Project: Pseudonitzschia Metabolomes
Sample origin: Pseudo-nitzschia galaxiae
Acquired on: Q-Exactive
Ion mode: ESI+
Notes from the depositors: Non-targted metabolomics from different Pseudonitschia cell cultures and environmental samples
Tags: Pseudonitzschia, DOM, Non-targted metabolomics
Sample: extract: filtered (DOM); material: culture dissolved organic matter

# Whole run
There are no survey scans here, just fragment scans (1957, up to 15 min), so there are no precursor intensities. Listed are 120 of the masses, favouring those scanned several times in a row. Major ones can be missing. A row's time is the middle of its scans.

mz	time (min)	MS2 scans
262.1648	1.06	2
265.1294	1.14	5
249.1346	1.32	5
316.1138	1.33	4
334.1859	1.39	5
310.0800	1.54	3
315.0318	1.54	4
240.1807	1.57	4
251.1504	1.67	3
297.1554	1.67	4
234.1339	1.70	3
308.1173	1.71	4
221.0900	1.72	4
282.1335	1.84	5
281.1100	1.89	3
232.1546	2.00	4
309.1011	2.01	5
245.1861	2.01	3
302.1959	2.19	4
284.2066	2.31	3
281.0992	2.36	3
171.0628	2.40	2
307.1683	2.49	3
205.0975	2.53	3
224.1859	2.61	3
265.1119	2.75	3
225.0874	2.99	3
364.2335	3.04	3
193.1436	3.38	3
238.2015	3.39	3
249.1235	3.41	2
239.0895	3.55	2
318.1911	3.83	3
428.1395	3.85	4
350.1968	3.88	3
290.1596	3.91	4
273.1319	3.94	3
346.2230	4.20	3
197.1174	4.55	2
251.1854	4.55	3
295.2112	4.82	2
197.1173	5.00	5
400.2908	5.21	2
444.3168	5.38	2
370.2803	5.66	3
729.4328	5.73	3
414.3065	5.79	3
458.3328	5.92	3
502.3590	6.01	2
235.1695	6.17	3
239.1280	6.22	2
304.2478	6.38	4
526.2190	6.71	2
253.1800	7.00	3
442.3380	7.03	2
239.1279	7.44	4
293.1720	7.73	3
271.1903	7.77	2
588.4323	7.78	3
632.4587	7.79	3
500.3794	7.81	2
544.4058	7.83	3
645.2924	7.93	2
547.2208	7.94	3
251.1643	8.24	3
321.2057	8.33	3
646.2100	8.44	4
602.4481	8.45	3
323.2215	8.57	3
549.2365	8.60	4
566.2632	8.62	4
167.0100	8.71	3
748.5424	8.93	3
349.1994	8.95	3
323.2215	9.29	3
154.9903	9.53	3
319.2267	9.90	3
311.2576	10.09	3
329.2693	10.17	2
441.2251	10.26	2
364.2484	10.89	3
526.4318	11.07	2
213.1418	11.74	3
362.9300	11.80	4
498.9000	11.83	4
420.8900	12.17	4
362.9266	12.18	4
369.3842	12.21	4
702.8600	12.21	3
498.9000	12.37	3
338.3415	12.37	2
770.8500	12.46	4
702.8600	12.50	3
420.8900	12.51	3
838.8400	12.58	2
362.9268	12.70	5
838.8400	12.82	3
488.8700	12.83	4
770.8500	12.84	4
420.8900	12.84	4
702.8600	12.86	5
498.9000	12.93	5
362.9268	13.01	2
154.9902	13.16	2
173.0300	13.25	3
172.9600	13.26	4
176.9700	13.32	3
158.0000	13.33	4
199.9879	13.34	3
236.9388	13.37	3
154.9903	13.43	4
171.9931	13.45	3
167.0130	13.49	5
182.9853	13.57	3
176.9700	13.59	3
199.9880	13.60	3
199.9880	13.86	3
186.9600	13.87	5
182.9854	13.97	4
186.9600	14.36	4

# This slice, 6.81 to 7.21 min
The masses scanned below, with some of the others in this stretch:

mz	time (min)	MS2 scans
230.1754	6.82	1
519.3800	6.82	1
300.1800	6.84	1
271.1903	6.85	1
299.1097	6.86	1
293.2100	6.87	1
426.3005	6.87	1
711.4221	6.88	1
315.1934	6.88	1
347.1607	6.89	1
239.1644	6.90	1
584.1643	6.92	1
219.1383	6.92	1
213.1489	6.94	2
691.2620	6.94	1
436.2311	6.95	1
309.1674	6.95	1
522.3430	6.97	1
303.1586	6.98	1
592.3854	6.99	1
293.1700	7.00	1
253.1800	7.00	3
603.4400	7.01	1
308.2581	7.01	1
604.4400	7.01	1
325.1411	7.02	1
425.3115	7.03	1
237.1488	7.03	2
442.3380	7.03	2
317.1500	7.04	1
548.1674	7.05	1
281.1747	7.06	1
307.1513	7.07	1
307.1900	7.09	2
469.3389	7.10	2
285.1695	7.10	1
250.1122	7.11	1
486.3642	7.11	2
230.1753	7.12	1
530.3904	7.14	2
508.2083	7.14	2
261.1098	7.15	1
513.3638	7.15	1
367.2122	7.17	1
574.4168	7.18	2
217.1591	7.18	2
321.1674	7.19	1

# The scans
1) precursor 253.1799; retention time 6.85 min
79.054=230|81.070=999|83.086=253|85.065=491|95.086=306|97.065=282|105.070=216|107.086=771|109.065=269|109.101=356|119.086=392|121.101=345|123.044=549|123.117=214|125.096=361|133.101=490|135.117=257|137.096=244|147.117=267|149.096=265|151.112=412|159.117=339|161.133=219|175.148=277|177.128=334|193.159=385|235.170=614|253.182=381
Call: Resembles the [M+H]+ spectrum of b-Caryophyllene oxide (C=C1CCC2OC2(C)CCC2C1CC2(C)C, m/z 221.1900); the precursor differs by +O2. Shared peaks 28, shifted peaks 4. Likely C15H24O3, observed as [M+H]+. The link is tentative.
Peak formulas, by exact mass: 79.054: C6H7+ (loss of C9H18O3); 81.070: C6H9+ (loss of C9H16O3); 83.086: C6H11+ (loss of C9H14O3); 85.065: C5H9O+ (loss of C10H16O2); 95.086: C7H11+ (loss of C8H14O3); 97.065: C6H9O+ (loss of C9H16O2); 105.070: C8H9+ (loss of C7H16O3); 107.086: C8H11+ (loss of C7H14O3); 109.065: C7H9O+ (loss of C8H16O2); 109.101: C8H13+ (loss of C7H12O3); 119.086: C9H11+ (loss of C6H14O3); 121.101: C9H13+ (loss of C6H12O3); 123.044: C7H7O2+ (loss of C8H18O); 123.117: C9H15+ (loss of C6H10O3); 125.096: C8H13O+ (loss of C7H12O2); 133.101: C10H13+ (loss of C5H12O3); 135.117: C10H15+ (loss of C5H10O3); 137.096: C9H13O+ (loss of C6H12O2); 147.117: C11H15+ (loss of C4H10O3); 151.112: C10H15O+ (loss of C5H10O2); 159.117: C12H15+; 161.133: C12H17+ (loss of C3H8O3); 175.148: C13H19+ (loss of C2H6O3); 235.170: C15H23O2+ (loss of H2O); 253.182: C15H25O3+ (precursor)

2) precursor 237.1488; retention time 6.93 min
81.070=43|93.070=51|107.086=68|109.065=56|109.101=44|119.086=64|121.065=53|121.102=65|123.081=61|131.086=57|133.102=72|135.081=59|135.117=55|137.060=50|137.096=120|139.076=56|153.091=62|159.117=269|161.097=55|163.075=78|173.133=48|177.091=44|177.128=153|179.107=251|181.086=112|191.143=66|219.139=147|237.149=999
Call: C14H21O3+; most likely C14H20O3 as [M+H]+. No structure assigned.
Peak formulas, by exact mass: 81.070: C6H9+ (loss of C8H12O3); 93.070: C7H9+ (loss of C7H12O3); 107.086: C8H11+ (loss of C6H10O3); 109.065: C7H9O+ (loss of C7H12O2); 109.101: C8H13+ (loss of C6H8O3); 119.086: C9H11+ (loss of C5H10O3); 121.065: C8H9O+ (loss of C6H12O2); 121.102: C9H13+ (loss of C5H8O3); 123.081: C8H11O+ (loss of C6H10O2); 131.086: C10H11+ (loss of C4H10O3); 133.102: C10H13+ (loss of C4H8O3); 135.081: C9H11O+ (loss of C5H10O2); 135.117: C10H15+ (loss of C4H6O3); 137.060: C8H9O2+ (loss of C6H12O); 137.096: C9H13O+ (loss of C5H8O2); 139.076: C8H11O2+ (loss of C6H10O); 153.091: C9H13O2+ (loss of C5H8O); 159.117: C12H15+ (loss of C2H6O3); 161.097: C11H13O+ (loss of C3H8O2); 163.075: C10H11O2+ (loss of C4H10O); 173.133: C13H17+ (loss of CH2O2 + H2O); 177.091: C11H13O2+ (loss of C3H8O); 177.128: C12H17O+ (loss of C2H4O2); 179.107: C11H15O2+ (loss of C3H6O); 181.086: C10H13O3+ (loss of C4H8); 191.143: C13H19O+ (loss of CH2O2); 219.139: C14H19O2+ (loss of H2O); 237.149: C14H21O3+ (precursor)
Structure candidates for C14H20O3 [M+H]+, most likely first: CC(=O)C=C(C)C12OOC(C=C1C)CC2(C)C, p=39%; CC(=O)C=C(C)C12OC1(C)C1OC1CC2(C)C, p=7%; CC(=O)C=CC12OC1(C)C1(CCC2(C)C)CO1, p=5%; not listed, p=49%

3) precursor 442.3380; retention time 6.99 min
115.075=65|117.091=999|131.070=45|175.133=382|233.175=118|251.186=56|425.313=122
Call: Likely PPG (7), CC(O)COC(C)COC(C)COC(C)COC(C)COC(C)COC(C)CO (C21H44O8, [M+NH4]+). Likely class: Organooxygen compounds.
Peak formulas, by exact mass: 115.075: C6H11O2+; 117.091: C6H13O2+; 131.070: C6H11O3+; 175.133: C9H19O3+; 233.175: C12H25O4+; 251.186: C12H27O5+ (loss of C9H21NO3); 425.313: C21H45O8+ (loss of NH3)
Structure candidates for C21H44O8 [M+NH4]+, most likely first: PPG (7), CC(O)COC(C)COC(C)COC(C)COC(C)COC(C)COC(C)CO, p=76%; CC(O)COCC(C)OCC(C)OCC(C)OCC(C)OCC(C)OCC(C)O, p=4%; not listed, p=20%

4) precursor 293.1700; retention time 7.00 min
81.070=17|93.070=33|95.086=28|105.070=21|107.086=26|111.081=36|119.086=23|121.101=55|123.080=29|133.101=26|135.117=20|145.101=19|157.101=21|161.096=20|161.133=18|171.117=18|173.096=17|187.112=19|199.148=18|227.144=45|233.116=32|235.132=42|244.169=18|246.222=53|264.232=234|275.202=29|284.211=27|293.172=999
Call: Small ions: 171.117 C13H15+, 161.133 C12H17+, 157.101 C12H13+, 145.101 C11H13+, 135.117 C10H15+, 133.101 C10H13+, 121.101 C9H13+, 119.086 C9H11+, 111.081 C7H11O+, 107.086 C8H11+, 105.070 C8H9+, 95.086 C7H11+, 93.070 C7H9+, 81.070 C6H9+.

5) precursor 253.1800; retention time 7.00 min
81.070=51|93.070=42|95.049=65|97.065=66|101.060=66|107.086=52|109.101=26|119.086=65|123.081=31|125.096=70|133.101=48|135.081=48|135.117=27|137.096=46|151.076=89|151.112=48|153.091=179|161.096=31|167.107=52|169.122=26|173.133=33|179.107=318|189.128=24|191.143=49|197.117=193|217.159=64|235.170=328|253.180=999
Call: C15H25O3+; most likely C15H24O3 as [M+H]+. No structure assigned.
Peak formulas, by exact mass: 81.070: C6H9+ (loss of C9H16O3); 93.070: C7H9+ (loss of C8H16O3); 95.049: C6H7O+ (loss of C9H18O2); 97.065: C6H9O+ (loss of C9H16O2); 101.060: C5H9O2+ (loss of C10H16O); 107.086: C8H11+ (loss of C7H14O3); 109.101: C8H13+ (loss of C7H12O3); 119.086: C9H11+ (loss of C6H14O3); 123.081: C8H11O+ (loss of C7H14O2); 125.096: C8H13O+ (loss of C7H12O2); 133.101: C10H13+ (loss of C5H12O3); 135.081: C9H11O+ (loss of C6H14O2); 135.117: C10H15+ (loss of C5H10O3); 137.096: C9H13O+ (loss of C6H12O2); 151.076: C9H11O2+ (loss of C6H14O); 151.112: C10H15O+ (loss of C5H10O2); 153.091: C9H13O2+ (loss of C6H12O); 167.107: C10H15O2+ (loss of C5H10O); 169.122: C10H17O2+ (loss of C5H8O); 173.133: C13H17+; 179.107: C11H15O2+ (loss of C4H10O); 189.128: C13H17O+; 191.143: C13H19O+ (loss of C2H6O2); 197.117: C11H17O3+ (loss of C4H8); 217.159: C15H21O+ (loss of 2 H2O); 235.170: C15H23O2+ (loss of H2O); 253.180: C15H25O3+ (precursor)

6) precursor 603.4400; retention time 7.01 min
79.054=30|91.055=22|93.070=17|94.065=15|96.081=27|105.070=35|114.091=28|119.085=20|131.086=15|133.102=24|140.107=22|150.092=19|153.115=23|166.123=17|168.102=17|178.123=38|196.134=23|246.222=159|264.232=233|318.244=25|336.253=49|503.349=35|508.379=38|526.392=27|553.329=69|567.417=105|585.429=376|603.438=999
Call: Ion formula probably C35H59N2O6+. A better scan would help confirm this.
Peak formulas, by exact mass: 79.054: C6H7+; 91.055: C7H7+; 93.070: C7H9+; 94.065: C6H8N+; 96.081: C6H10N+; 105.070: C8H9+; 114.091: C6H12NO+; 119.085: C9H11+; 131.086: C10H11+; 133.102: C10H13+; 140.107: C8H14NO+; 150.092: C9H12NO+; 166.123: C10H16NO+; 168.102: C9H14NO2+; 178.123: C11H16NO+; 196.134: C11H18NO2+; 246.222: C17H28N+; 264.232: C17H30NO+; 318.244: C20H32NO2+; 336.253: C20H34NO3+; 503.349: C29H47N2O5+ (loss of C6H12O); 508.379: C33H50NO3+; 526.392: C33H52NO4+ (loss of C2H7NO2); 567.417: C35H55N2O4+ (loss of 2 H2O); 585.429: C35H57N2O5+ (loss of H2O); 603.438: C35H59N2O6+ (precursor)

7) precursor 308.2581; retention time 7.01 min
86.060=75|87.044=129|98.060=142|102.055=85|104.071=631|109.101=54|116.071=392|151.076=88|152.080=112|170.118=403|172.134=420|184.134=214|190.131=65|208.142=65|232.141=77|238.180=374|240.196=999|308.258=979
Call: Ion formula C19H34NO2+; adduct and structure open.
Peak formulas, by exact mass: 86.060: C4H8NO+; 87.044: C4H7O2+; 98.060: C5H8NO+; 102.055: C4H8NO2+; 104.071: C4H10NO2+; 109.101: C8H13+ (loss of C11H21NO2); 116.071: C5H10NO2+ (loss of C14H24); 151.076: C9H11O2+ (loss of C10H23N); 170.118: C9H16NO2+ (loss of C10H18); 172.134: C9H18NO2+ (loss of C10H16); 184.134: C10H18NO2+ (loss of C9H16); 238.180: C14H24NO2+ (loss of C5H10); 240.196: C14H26NO2+ (loss of C5H8); 308.258: C19H34NO2+ (precursor)

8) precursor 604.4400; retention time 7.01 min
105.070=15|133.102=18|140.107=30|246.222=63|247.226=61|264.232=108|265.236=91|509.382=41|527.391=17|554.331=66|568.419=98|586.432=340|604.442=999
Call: Ion formula probably C35H59N2O6+. The selected precursor is its M+1 isotope peak.

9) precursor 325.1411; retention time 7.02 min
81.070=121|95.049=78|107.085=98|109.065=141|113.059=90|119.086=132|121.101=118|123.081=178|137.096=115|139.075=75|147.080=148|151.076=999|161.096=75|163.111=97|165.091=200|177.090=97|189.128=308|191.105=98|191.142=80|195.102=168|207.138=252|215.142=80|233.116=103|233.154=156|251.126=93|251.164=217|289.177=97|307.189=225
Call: Ion formula probably C18H22NaO4+.
Peak formulas, by exact mass: 81.070: C6H9+; 95.049: C6H7O+; 107.085: C8H11+; 109.065: C7H9O+; 113.059: C6H9O2+; 119.086: C9H11+; 121.101: C9H13+; 123.081: C8H11O+; 137.096: C9H13O+ (loss of C9H9NaO3); 139.075: C8H11O2+ (loss of C10H11NaO2); 147.080: C10H11O+ (loss of C8H11NaO3); 151.076: C9H11O2+ (loss of C9H11NaO2); 161.096: C11H13O+ (loss of C7H9NaO3); 165.091: C10H13O2+ (loss of C8H9NaO2); 189.128: C13H17O+ (loss of C5H5NaO3); 191.105: C10H16NaO2+ (loss of C8H6O2); 195.102: C11H15O3+ (loss of C7H7NaO); 207.138: C13H19O2+ (loss of C5H3NaO2); 233.154: C15H21O2+ (loss of C3HNaO2)

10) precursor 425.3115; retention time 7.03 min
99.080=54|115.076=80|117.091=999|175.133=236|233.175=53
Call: Elutes with scan 3, and the two masses fit one molecule, C21H44O8, as [M+NH4]+ there and [M+H]+ here. [M+H]+ of C21H44O8; best candidate, uncertain: PPG (7), CC(O)COC(C)COC(C)COC(C)COC(C)COC(C)COC(C)CO. Likely class: Organooxygen compounds.
Peak formulas, by exact mass: 99.080: C6H11O+; 115.076: C6H11O2+; 117.091: C6H13O2+; 175.133: C9H19O3+; 233.175: C12H25O4+ (loss of C9H20O4)
Structure candidates for C21H44O8 [M+H]+, most likely first: PPG (7), CC(O)COC(C)COC(C)COC(C)COC(C)COC(C)COC(C)CO, p=69%; CC(O)COCC(C)OCC(C)OCC(C)OCC(C)OCC(C)OCC(C)O, p=7%; OCCCOCCCOCCCOCCCOCCCOCCCOCCCO, p=6%; not listed, p=18%

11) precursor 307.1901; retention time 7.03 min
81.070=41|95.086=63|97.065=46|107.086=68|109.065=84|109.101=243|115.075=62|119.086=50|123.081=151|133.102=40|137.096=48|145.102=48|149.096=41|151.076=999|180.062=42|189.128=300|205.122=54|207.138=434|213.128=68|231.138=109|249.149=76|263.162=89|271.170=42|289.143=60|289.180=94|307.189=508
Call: Ion formula C18H27O4+; adduct and structure open.
Peak formulas, by exact mass: 81.070: C6H9+; 95.086: C7H11+; 97.065: C6H9O+; 107.086: C8H11+; 109.065: C7H9O+ (loss of C11H18O3); 109.101: C8H13+ (loss of C10H14O4); 115.075: C6H11O2+ (loss of C12H16O2); 119.086: C9H11+ (loss of C9H16O4); 123.081: C8H11O+ (loss of C10H16O3); 133.102: C10H13+ (loss of C8H14O4); 137.096: C9H13O+ (loss of C9H14O3); 145.102: C11H13+ (loss of C7H14O4); 149.096: C10H13O+ (loss of C8H14O3); 151.076: C9H11O2+ (loss of C9H16O2); 189.128: C13H17O+ (loss of C5H10O3); 205.122: C13H17O2+ (loss of C5H10O2); 207.138: C13H19O2+ (loss of C5H8O2); 213.128: C15H17O+; 231.138: C15H19O2+ (loss of C3H8O2); 249.149: C15H21O3+ (loss of C3H6O); 271.170: C18H23O2+ (loss of 2 H2O); 289.180: C18H25O3+ (loss of H2O); 307.189: C18H27O4+ (precursor)

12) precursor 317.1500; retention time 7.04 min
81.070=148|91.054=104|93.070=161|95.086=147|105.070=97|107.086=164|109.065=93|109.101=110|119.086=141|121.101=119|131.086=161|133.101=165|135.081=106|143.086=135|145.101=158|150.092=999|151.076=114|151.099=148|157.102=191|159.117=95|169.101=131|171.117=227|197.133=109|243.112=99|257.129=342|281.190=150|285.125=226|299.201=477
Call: C17H21N2O4+; most likely C17H20N2O4 as [M+H]+. No structure assigned. A better scan would help confirm this.
Peak formulas, by exact mass: 81.070: C6H9+; 91.054: C7H7+; 93.070: C7H9+; 95.086: C7H11+; 105.070: C8H9+; 107.086: C8H11+; 109.065: C7H9O+; 109.101: C8H13+; 119.086: C9H11+ (loss of C8H10N2O4); 121.101: C9H13+ (loss of C8H8N2O4); 131.086: C10H11+ (loss of C7H10N2O4); 133.101: C10H13+ (loss of C7H8N2O4); 135.081: C9H11O+ (loss of C8H10N2O3); 143.086: C11H11+ (loss of C6H10N2O4); 145.101: C11H13+ (loss of C6H8N2O4); 150.092: C9H12NO+ (loss of C8H9NO3); 151.076: C9H11O2+ (loss of C8H10N2O2); 151.099: C9H13NO+•; 157.102: C12H13+ (loss of C5H8N2O4); 159.117: C12H15+ (loss of C5H6N2O4); 169.101: C13H13+ (loss of C4H8N2O4); 171.117: C13H15+ (loss of C4H6N2O4); 197.133: C15H17+ (loss of C2H4N2O4); 243.112: C14H15N2O2+ (loss of C3H6O2); 257.129: C15H17N2O2+ (loss of C2H4O2); 285.125: C16H17N2O3+ (loss of CH4O)

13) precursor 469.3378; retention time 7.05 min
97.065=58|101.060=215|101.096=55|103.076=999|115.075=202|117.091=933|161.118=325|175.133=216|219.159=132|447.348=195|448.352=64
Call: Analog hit: PPG (7) | CC(O)COC(C)COC(C)COC(C)COC(C)COC(C)COC(C)CO | [M+H]+ | delta +44.0262 | +C2H4O. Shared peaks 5, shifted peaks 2. That gives C23H48O9 ([M+H]+). The link is tentative.
Peak formulas, by exact mass: 101.060: C5H9O2+; 103.076: C5H11O2+; 115.075: C6H11O2+; 117.091: C6H13O2+; 161.118: C8H17O3+; 175.133: C9H19O3+; 219.159: C11H23O4+

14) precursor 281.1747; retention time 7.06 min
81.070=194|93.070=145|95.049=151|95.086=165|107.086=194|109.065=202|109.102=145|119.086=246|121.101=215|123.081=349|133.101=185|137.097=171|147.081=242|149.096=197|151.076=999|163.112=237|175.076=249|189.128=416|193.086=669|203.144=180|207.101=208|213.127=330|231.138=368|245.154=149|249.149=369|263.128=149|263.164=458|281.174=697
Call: Ion formula C16H25O4+; adduct and structure open.
Peak formulas, by exact mass: 81.070: C6H9+; 93.070: C7H9+ (loss of C9H16O4); 95.049: C6H7O+ (loss of C10H18O3); 95.086: C7H11+ (loss of C9H14O4); 107.086: C8H11+ (loss of C8H14O4); 109.065: C7H9O+ (loss of C9H16O3); 109.102: C8H13+ (loss of C8H12O4); 119.086: C9H11+ (loss of C7H14O4); 121.101: C9H13+ (loss of C7H12O4); 123.081: C8H11O+ (loss of C8H14O3); 133.101: C10H13+ (loss of C6H12O4); 137.097: C9H13O+ (loss of C7H12O3); 147.081: C10H11O+ (loss of C6H14O3); 149.096: C10H13O+ (loss of C6H12O3); 151.076: C9H11O2+ (loss of C7H14O2); 163.112: C11H15O+ (loss of C5H10O3); 189.128: C13H17O+ (loss of C3H8O3); 193.086: C11H13O3+ (loss of C5H12O); 203.144: C14H19O+ (loss of C2H6O3); 207.101: C12H15O3+ (loss of C4H10O); 213.127: C15H17O+; 231.138: C15H19O2+; 245.154: C16H21O2+ (loss of 2 H2O); 249.149: C15H21O3+ (loss of CH4O); 263.164: C16H23O3+ (loss of H2O); 281.174: C16H25O4+ (precursor)

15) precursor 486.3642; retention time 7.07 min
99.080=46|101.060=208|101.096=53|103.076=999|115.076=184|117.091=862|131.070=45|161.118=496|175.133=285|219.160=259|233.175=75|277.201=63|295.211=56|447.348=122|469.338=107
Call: Comes out with scan 13, and together they fit one molecule, C23H48O9, as [M+H]+ there and [M+NH4]+ here. So this ion is probably C23H52NO9+.
Peak formulas, by exact mass: 99.080: C6H11O+; 101.060: C5H9O2+; 101.096: C6H13O+; 103.076: C5H11O2+; 115.076: C6H11O2+; 117.091: C6H13O2+; 131.070: C6H11O3+; 161.118: C8H17O3+; 175.133: C9H19O3+; 219.160: C11H23O4+; 233.175: C12H25O4+; 295.211: C14H31O6+ (loss of C9H21NO3); 469.338: C23H49O9+ (loss of NH3)

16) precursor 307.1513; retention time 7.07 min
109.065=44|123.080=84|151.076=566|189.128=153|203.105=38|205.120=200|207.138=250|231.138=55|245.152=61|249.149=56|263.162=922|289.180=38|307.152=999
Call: C15H24NaO5+; most likely C15H24O5 as [M+Na]+. No structure assigned. A better scan would help confirm this.
Peak formulas, by exact mass: 109.065: C7H9O+ (loss of C8H15NaO4); 123.080: C8H11O+ (loss of C7H13NaO4); 151.076: C9H11O2+ (loss of C6H13NaO3); 189.128: C13H17O+; 203.105: C11H16NaO2+ (loss of C4H8O3); 205.120: C11H18NaO2+ (loss of C4H6O3); 207.138: C13H19O2+ (loss of C2H5NaO3); 231.138: C15H19O2+; 245.152: C14H22NaO2+ (loss of CH2O3); 249.149: C15H21O3+; 263.162: C14H24NaO3+ (loss of CO2); 307.152: C15H24NaO5+ (precursor)

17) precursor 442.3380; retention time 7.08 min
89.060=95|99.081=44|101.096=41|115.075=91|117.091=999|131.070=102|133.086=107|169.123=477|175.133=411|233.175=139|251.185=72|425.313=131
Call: Likely PPG (7), CC(O)COC(C)COC(C)COC(C)COC(C)COC(C)COC(C)CO (C21H44O8, [M+NH4]+). Likely class: Organooxygen compounds.
Peak formulas, by exact mass: 89.060: C4H9O2+; 99.081: C6H11O+; 101.096: C6H13O+; 115.075: C6H11O2+; 117.091: C6H13O2+; 131.070: C6H11O3+; 133.086: C6H13O3+; 169.123: C10H17O2+; 175.133: C9H19O3+; 233.175: C12H25O4+; 251.185: C12H27O5+ (loss of C9H21NO3); 425.313: C21H45O8+ (loss of NH3)
Structure candidates for C21H44O8 [M+NH4]+, most likely first: PPG (7), CC(O)COC(C)COC(C)COC(C)COC(C)COC(C)COC(C)CO, p=73%; CC(O)COCC(C)OCC(C)OCC(C)OCC(C)OCC(C)OCC(C)O, p=4%; not listed, p=23%

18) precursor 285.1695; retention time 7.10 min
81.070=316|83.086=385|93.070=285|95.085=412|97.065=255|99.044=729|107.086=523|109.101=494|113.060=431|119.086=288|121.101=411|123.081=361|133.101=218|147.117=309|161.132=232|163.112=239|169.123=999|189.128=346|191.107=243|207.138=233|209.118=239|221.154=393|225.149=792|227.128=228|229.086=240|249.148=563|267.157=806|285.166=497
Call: Comes out with scan 16, and the two masses fit one molecule, C15H24O5, as [M+Na]+ there and [M+H]+ here. The ion is then C15H25O5+.
Peak formulas, by exact mass: 81.070: C6H9+; 83.086: C6H11+; 93.070: C7H9+ (loss of C8H16O5); 95.085: C7H11+ (loss of C8H14O5); 97.065: C6H9O+ (loss of C9H16O4); 99.044: C5H7O2+ (loss of C10H18O3); 107.086: C8H11+ (loss of C7H14O5); 109.101: C8H13+ (loss of C7H12O5); 113.060: C6H9O2+ (loss of C9H16O3); 119.086: C9H11+ (loss of C6H14O5); 121.101: C9H13+ (loss of C6H12O5); 123.081: C8H11O+ (loss of C7H14O4); 133.101: C10H13+ (loss of C5H12O5); 147.117: C11H15+ (loss of C4H10O5); 161.132: C12H17+ (loss of C3H8O5); 163.112: C11H15O+ (loss of C4H10O4); 169.123: C10H17O2+ (loss of C5H8O3); 189.128: C13H17O+; 191.107: C12H15O2+; 207.138: C13H19O2+ (loss of C2H6O3); 209.118: C12H17O3+ (loss of C3H8O2); 221.154: C14H21O2+ (loss of CH2O2 + H2O); 225.149: C13H21O3+ (loss of C2H4O2); 227.128: C12H19O4+ (loss of C3H6O)
Structure candidates for C15H24O5 [M+H]+, most likely first: Dihydroartemisinin, CC1CCC2C(C)C(O)OC3OC4(C)CCC1C32OO4, p=27%; CC1CCC2C(C)C(O)OC3OCC4(C)CC1C32OO4, p=16%; CC1CCC2C(C)CCC3C(C)C(=O)OC(O1)C23OO, p=14%; CC1CCC2C(CO)COC3OC4(C)CCC1C32OO4, p=8%; CC1COC2OC3(C)CCC4C(C)C(O)CC1C24OO3, p=5%; not listed, p=30%

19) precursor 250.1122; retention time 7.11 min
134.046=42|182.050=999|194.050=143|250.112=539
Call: [M+H]+ of C11H15N5S; best candidate, uncertain: N-(3-methylbut-2-enyl)-2-methylsulfanyl-7H-purin-6-amine, CSc1nc(NCC=C(C)C)c2[nH]cnc2n1.
Peak formulas, by exact mass: 134.046: C5H4N5+ (loss of C6H12S); 182.050: C6H8N5S+ (loss of C5H8); 194.050: C7H8N5S+ (loss of C4H8); 250.112: C11H16N5S+ (precursor)
Structure candidates for C11H15N5S [M+H]+, most likely first: N-(3-methylbut-2-enyl)-2-methylsulfanyl-7H-purin-6-amine, CSc1nc(NCC=C(C)C)c2[nH]cnc2n1, p=61%; not listed, p=39%

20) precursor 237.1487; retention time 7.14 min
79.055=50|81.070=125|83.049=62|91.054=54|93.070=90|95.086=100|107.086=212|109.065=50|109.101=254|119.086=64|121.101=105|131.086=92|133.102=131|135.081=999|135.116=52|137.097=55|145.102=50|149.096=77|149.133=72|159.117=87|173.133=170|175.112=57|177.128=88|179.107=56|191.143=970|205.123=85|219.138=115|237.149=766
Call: Ion formula C14H21O3+; adduct and structure open. May be an in-source fragment.
Peak formulas, by exact mass: 79.055: C6H7+ (loss of C8H14O3); 81.070: C6H9+ (loss of C8H12O3); 83.049: C5H7O+ (loss of C9H14O2); 91.054: C7H7+ (loss of C7H14O3); 93.070: C7H9+ (loss of C7H12O3); 95.086: C7H11+ (loss of C7H10O3); 107.086: C8H11+ (loss of C6H10O3); 109.065: C7H9O+ (loss of C7H12O2); 109.101: C8H13+ (loss of C6H8O3); 119.086: C9H11+ (loss of C5H10O3); 121.101: C9H13+ (loss of C5H8O3); 131.086: C10H11+ (loss of C4H10O3); 133.102: C10H13+ (loss of C4H8O3); 135.081: C9H11O+ (loss of C5H10O2); 135.116: C10H15+ (loss of C4H6O3); 137.097: C9H13O+ (loss of C5H8O2); 145.102: C11H13+ (loss of C3H8O3); 149.096: C10H13O+ (loss of C4H8O2); 149.133: C11H17+ (loss of C3H4O3); 159.117: C12H15+ (loss of C2H6O3); 173.133: C13H17+ (loss of CH2O2 + H2O); 175.112: C12H15O+ (loss of C2H6O2); 177.128: C12H17O+ (loss of C2H4O2); 179.107: C11H15O2+ (loss of C3H6O); 191.143: C13H19O+ (loss of CH2O2); 205.123: C13H17O2+ (loss of CH4O); 219.138: C14H19O2+ (loss of H2O); 237.149: C14H21O3+ (precursor)

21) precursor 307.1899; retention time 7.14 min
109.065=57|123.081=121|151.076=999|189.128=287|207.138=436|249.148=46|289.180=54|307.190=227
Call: Ion formula C18H27O4+; adduct and structure open.
Peak formulas, by exact mass: 109.065: C7H9O+ (loss of C11H18O3); 123.081: C8H11O+ (loss of C10H16O3); 151.076: C9H11O2+ (loss of C9H16O2); 189.128: C13H17O+ (loss of C5H10O3); 207.138: C13H19O2+ (loss of C5H8O2); 249.148: C15H21O3+ (loss of C3H6O); 289.180: C18H25O3+ (loss of H2O); 307.190: C18H27O4+ (precursor)

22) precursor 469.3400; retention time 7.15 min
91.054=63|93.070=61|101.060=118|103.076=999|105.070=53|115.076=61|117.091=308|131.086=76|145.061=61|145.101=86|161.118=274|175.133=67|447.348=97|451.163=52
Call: C23H49O9+; most likely C23H48O9 as [M+H]+. No structure assigned.
Peak formulas, by exact mass: 91.054: C7H7+; 93.070: C7H9+; 101.060: C5H9O2+; 103.076: C5H11O2+; 105.070: C8H9+; 115.076: C6H11O2+; 117.091: C6H13O2+; 131.086: C10H11+; 145.101: C11H13+; 161.118: C8H17O3+; 175.133: C9H19O3+
Structure candidates for C23H48O9 [M+H]+, most likely first: CCOCC(O)COC(C)COC(C)COC(C)COC(C)COC(C)COC(C)CO, p=10%; CC(O)COC(C)COC(C)COC(C)COC(C)COC(C)COC(C)COCCO (in silico), p=9%; CC(CO)OCC(C)OCC(C)OCC(C)OCC(C)OCC(C)OCC(C)OCCO (in silico), p=7%; not listed, p=74%

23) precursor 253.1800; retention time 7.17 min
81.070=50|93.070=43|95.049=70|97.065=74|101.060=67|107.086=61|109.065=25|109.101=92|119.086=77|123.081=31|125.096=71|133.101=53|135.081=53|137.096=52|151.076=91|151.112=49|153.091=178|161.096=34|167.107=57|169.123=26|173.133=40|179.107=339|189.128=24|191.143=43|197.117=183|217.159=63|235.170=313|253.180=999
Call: C15H25O3+; most likely C15H24O3 as [M+H]+. No structure assigned.
Peak formulas, by exact mass: 81.070: C6H9+ (loss of C9H16O3); 93.070: C7H9+ (loss of C8H16O3); 95.049: C6H7O+ (loss of C9H18O2); 97.065: C6H9O+ (loss of C9H16O2); 101.060: C5H9O2+ (loss of C10H16O); 107.086: C8H11+ (loss of C7H14O3); 109.065: C7H9O+ (loss of C8H16O2); 109.101: C8H13+ (loss of C7H12O3); 119.086: C9H11+ (loss of C6H14O3); 123.081: C8H11O+ (loss of C7H14O2); 125.096: C8H13O+ (loss of C7H12O2); 133.101: C10H13+ (loss of C5H12O3); 135.081: C9H11O+ (loss of C6H14O2); 137.096: C9H13O+ (loss of C6H12O2); 151.076: C9H11O2+ (loss of C6H14O); 151.112: C10H15O+ (loss of C5H10O2); 153.091: C9H13O2+ (loss of C6H12O); 167.107: C10H15O2+ (loss of C5H10O); 169.123: C10H17O2+ (loss of C5H8O); 173.133: C13H17+; 179.107: C11H15O2+ (loss of C4H10O); 189.128: C13H17O+; 191.143: C13H19O+ (loss of C2H6O2); 197.117: C11H17O3+ (loss of C4H8); 217.159: C15H21O+ (loss of 2 H2O); 235.170: C15H23O2+ (loss of H2O); 253.180: C15H25O3+ (precursor)

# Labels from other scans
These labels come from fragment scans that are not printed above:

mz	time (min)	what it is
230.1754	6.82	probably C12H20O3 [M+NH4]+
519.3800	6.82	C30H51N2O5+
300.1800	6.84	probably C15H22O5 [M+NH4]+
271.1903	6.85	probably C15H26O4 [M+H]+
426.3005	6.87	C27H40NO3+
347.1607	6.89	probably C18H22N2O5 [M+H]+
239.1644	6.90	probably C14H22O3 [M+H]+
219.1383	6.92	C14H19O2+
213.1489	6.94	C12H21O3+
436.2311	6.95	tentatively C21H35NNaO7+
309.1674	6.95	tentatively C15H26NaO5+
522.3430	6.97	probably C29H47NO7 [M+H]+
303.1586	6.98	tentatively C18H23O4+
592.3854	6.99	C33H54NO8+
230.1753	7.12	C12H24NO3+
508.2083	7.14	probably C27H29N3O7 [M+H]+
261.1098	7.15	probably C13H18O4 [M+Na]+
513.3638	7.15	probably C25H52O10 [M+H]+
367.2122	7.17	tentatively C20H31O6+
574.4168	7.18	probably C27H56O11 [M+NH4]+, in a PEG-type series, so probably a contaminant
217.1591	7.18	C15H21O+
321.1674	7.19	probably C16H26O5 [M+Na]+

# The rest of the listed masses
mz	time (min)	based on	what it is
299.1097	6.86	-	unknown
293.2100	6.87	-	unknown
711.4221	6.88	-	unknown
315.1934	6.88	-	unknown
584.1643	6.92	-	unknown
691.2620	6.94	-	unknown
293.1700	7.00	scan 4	unknown
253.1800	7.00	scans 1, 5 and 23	probably C15H24O3 [M+H]+
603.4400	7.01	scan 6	tentatively C35H59N2O6+
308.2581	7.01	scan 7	C19H34NO2+
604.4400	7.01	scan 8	perhaps an isotope peak of C35H59N2O6+
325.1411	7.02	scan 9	tentatively C18H22NaO4+
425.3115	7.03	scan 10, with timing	probably [M+H]+ of the molecule that gives 442.3380 (likely PPG (7)), usually a lab contaminant
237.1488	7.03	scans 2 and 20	probably C14H20O3 [M+H]+
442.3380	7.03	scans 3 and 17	likely PPG (7), C21H44O8 [M+NH4]+, usually a lab contaminant
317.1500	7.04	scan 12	probably C17H20N2O4 [M+H]+
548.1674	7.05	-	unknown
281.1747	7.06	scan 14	C16H25O4+
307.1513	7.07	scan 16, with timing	probably [M+Na]+ of the molecule that gives 285.1695 (C15H24O5)
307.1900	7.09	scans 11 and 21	C18H27O4+
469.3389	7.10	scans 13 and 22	probably C23H48O9 [M+H]+
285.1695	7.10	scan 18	probably C15H24O5 [M+H]+
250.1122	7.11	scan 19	tentatively N-(3-methylbut-2-enyl)-2-methylsulfanyl-7H-purin-6-amine, C11H15N5S [M+H]+
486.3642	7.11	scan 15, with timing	probably [M+NH4]+ of the molecule that gives 469.3389 (C23H48O9)
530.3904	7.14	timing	probably [M+NH4]+ of the molecule that gives 513.3638 (C25H52O10)

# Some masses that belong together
- At 7.03 min, 2 masses probably come from one molecule, likely PPG (7) (C21H44O8), usually a lab contaminant: 442.3380 [M+NH4]+ and 425.3115 [M+H]+.
- At 7.10 min, 2 masses probably come from one molecule, C23H48O9: 469.3389 [M+H]+ and 486.3642 [M+NH4]+.
- At 7.10 min, 2 masses probably come from one molecule, C15H24O5: 285.1695 [M+H]+ and 307.1513 [M+Na]+.
- At 7.15 min, 2 masses probably come from one molecule, C25H52O10: 513.3638 [M+H]+ and 530.3904 [M+NH4]+.